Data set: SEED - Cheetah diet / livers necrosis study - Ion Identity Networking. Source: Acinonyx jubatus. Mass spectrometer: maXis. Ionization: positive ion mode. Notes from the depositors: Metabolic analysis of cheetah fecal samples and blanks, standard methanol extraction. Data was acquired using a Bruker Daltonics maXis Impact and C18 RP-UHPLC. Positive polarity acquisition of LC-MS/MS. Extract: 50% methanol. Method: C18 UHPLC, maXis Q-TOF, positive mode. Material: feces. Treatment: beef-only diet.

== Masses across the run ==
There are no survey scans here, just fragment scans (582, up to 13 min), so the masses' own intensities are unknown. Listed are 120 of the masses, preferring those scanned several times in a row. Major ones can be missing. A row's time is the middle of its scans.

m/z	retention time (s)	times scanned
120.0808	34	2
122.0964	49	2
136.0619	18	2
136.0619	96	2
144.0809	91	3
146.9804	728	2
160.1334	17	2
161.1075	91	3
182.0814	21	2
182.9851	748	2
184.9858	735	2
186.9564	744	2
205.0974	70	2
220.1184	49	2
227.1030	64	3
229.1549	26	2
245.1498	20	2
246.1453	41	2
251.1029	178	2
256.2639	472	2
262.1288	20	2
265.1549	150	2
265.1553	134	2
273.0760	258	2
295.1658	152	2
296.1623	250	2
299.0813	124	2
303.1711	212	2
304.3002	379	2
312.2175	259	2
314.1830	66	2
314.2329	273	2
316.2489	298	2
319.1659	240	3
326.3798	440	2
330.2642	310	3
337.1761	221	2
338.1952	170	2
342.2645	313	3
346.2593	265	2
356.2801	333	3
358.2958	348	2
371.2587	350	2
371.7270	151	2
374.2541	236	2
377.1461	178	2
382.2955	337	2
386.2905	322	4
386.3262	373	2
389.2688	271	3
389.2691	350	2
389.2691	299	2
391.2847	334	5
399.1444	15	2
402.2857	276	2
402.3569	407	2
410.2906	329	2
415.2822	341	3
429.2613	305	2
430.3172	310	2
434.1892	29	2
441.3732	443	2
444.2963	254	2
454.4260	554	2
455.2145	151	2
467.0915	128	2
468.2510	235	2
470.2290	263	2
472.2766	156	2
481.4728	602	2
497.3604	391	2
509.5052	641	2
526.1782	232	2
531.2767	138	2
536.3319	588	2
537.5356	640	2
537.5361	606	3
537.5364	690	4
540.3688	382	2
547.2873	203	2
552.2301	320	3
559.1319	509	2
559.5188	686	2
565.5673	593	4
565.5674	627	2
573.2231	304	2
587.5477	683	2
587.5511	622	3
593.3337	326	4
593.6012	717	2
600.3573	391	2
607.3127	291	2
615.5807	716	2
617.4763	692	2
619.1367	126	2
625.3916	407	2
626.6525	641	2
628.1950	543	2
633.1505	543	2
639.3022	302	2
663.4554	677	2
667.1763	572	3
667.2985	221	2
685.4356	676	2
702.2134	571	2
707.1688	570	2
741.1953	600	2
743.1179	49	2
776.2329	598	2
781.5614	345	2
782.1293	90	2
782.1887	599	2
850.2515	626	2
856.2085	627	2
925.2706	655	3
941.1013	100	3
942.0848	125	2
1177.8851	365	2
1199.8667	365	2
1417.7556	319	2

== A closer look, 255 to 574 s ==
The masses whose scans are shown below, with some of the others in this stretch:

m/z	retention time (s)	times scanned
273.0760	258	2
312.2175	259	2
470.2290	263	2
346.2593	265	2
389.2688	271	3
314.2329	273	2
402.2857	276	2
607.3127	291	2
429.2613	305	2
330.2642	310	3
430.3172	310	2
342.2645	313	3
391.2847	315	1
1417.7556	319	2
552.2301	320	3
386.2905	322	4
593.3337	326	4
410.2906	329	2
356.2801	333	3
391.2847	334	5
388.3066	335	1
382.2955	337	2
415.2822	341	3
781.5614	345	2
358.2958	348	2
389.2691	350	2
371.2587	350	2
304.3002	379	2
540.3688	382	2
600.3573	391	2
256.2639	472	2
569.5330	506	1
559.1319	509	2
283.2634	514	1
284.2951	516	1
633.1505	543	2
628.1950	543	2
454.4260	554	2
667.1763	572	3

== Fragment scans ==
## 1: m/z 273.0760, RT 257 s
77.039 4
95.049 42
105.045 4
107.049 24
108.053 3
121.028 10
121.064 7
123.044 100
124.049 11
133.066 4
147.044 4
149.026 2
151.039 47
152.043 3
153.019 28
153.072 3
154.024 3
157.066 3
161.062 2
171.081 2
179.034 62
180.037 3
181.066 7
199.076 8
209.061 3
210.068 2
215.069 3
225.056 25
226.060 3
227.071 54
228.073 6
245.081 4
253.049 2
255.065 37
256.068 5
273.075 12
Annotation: Composition C15H13O5+; not identified further. Class: Isoflavonoids.

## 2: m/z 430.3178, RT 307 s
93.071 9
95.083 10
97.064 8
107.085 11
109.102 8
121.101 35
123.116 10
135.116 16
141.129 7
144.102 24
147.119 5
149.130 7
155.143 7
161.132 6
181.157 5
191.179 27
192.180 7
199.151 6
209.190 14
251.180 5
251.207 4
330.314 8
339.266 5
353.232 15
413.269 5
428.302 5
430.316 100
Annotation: Composition C23H44NO6+; not identified further.

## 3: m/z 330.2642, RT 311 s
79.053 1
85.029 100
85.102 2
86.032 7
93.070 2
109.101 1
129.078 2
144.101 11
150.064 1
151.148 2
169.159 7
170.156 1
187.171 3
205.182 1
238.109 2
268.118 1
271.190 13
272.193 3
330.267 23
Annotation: acylcarnitine; CAR 11:0; C18H35NO4; [M+H]+.

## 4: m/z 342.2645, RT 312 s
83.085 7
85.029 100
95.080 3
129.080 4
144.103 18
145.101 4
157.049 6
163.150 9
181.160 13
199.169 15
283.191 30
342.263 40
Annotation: Lipid: CAR 12:1 (C19H35NO4, [M+H]+).

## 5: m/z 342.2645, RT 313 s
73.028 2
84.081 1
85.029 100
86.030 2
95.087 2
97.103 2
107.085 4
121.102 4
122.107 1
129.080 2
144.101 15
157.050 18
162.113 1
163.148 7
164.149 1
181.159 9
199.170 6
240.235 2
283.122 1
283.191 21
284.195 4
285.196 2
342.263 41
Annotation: acylcarnitine; CAR 12:1; C19H35NO4; [M+H]+.

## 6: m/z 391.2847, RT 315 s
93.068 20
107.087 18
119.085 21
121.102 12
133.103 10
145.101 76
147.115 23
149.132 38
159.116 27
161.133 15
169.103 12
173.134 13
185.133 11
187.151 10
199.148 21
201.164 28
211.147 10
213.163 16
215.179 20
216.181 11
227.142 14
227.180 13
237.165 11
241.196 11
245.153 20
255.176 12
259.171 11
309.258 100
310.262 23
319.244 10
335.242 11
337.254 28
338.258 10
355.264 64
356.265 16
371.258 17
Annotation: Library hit: 12-Ketolithocholic acid; C24H38O4; [M+H]+; CC(CCC(=O)O)C1CCC2C3CCC4CC(O)CCC4(C)C3CC(=O)C12C. Belongs to Lipids and lipid-like molecules / Steroids and steroid derivatives.

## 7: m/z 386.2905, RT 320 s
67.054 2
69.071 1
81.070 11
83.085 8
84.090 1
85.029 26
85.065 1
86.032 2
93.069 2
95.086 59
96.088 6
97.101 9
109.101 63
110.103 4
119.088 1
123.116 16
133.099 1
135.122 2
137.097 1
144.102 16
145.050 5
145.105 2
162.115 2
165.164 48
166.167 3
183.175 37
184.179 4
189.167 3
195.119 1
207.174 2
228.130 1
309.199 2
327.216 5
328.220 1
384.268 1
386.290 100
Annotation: Level 3: CAR 14:1;O | C21H39NO5 | [M+H]+.

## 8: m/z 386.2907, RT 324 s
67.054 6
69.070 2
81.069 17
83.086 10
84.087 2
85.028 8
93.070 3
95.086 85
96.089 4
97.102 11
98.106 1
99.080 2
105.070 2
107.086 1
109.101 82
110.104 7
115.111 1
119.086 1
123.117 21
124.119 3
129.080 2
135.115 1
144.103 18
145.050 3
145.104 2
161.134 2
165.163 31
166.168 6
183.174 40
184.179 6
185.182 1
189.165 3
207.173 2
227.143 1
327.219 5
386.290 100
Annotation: Composition C21H40NO5+; not identified further.

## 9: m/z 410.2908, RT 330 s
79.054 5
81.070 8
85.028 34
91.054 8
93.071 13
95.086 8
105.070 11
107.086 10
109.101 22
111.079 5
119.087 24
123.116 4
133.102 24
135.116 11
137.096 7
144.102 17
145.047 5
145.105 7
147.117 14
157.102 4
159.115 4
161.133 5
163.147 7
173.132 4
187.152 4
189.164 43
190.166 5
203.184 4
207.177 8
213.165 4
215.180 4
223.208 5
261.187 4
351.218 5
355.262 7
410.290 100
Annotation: Lipid: CAR 16:3;O (C23H39NO5, [M+H]+).

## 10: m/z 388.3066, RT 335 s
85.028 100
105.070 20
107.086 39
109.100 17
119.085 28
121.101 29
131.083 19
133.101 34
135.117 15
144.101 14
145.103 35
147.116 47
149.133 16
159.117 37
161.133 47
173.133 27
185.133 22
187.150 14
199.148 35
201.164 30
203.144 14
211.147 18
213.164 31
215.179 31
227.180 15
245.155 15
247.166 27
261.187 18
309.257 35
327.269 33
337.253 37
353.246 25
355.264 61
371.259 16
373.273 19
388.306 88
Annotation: [M+H]+ of CAR 14:0;O, C21H41NO5 (rule-based lipid annotation).

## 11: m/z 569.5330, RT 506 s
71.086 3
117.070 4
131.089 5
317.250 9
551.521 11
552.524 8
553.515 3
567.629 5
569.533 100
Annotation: Reads as inorganic or metal-containing ion. This scan alone may not settle the call.

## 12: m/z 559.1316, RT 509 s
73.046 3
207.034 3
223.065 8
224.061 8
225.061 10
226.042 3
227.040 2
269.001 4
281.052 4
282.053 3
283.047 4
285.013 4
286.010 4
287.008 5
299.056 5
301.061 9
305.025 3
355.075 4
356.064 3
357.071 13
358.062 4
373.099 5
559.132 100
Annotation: Reads as siloxane background ion. This scan alone may not settle the call.

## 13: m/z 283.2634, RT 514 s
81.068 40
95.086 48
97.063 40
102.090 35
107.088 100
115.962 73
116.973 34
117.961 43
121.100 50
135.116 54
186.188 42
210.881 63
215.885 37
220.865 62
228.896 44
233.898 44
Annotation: C18H35O2+; most likely C18H34O2 as [M+H]+. No structure assigned. Some main peaks are unassigned, so the spectrum may be mixed.

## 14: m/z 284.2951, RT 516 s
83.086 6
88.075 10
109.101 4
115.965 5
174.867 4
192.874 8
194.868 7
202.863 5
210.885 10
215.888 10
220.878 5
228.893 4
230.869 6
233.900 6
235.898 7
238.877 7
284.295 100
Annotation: Ion formula probably C18H38NO+.

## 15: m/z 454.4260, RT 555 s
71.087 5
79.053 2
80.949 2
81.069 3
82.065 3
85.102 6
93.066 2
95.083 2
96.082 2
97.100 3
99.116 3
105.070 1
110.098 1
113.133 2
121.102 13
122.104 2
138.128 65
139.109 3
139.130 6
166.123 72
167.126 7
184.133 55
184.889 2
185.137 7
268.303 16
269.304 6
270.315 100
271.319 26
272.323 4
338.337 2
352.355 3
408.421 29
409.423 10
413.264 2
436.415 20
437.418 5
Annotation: Precursor loses H2O to 436.415, CH2O2 to 408.421. [M+H]+ of C28H55NO3; a weak lead is 10-(octadecylamino)-10-oxodecanoic acid, CCCCCCCCCCCCCCCCCCNC(=O)CCCCCCCCC(=O)O or something close to it. Class: Fatty Acyls.

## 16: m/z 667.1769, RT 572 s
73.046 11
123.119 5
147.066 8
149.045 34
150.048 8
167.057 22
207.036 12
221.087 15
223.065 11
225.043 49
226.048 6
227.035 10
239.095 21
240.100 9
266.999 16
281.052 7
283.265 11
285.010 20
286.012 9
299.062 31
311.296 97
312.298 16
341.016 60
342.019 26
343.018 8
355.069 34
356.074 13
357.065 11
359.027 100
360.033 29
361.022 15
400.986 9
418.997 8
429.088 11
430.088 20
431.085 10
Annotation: Reads as siloxane background ion.

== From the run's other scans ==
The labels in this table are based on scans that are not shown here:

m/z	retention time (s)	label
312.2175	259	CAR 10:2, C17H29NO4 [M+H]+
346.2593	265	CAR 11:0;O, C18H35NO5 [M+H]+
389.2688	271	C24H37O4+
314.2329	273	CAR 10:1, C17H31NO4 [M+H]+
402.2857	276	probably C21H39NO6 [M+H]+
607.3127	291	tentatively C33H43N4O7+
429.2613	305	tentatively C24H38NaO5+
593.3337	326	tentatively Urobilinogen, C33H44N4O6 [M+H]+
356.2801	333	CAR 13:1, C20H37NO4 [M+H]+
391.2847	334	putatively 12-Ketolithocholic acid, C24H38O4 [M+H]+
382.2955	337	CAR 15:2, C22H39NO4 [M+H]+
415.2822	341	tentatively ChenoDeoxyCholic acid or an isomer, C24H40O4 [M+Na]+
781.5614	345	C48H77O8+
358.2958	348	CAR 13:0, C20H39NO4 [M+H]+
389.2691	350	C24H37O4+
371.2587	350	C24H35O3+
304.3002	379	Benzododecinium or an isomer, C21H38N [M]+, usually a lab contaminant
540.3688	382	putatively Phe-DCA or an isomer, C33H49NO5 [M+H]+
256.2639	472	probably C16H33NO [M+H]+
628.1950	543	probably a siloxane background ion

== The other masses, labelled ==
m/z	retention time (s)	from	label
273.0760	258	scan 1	C15H13O5+
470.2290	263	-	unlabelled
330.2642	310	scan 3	CAR 11:0, C18H35NO4 [M+H]+
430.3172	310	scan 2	C23H44NO6+
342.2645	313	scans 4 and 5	CAR 12:1, C19H35NO4 [M+H]+
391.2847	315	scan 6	putatively 12-Ketolithocholic acid, C24H38O4 [M+H]+
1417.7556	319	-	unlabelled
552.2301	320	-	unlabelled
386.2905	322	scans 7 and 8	CAR 14:1;O, C21H39NO5 [M+H]+
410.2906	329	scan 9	CAR 16:3;O, C23H39NO5 [M+H]+
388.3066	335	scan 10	CAR 14:0;O, C21H41NO5 [M+H]+
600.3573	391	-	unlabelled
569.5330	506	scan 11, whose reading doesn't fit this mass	unlabelled
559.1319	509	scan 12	probably a siloxane background ion
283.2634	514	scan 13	probably C18H34O2 [M+H]+ (the spectrum may be mixed)
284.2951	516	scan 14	tentatively C18H38NO+
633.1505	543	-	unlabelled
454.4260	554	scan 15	tentatively 10-(octadecylamino)-10-oxodecanoic acid or an isomer, C28H55NO3 [M+H]+, usually a lab contaminant
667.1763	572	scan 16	probably a siloxane background ion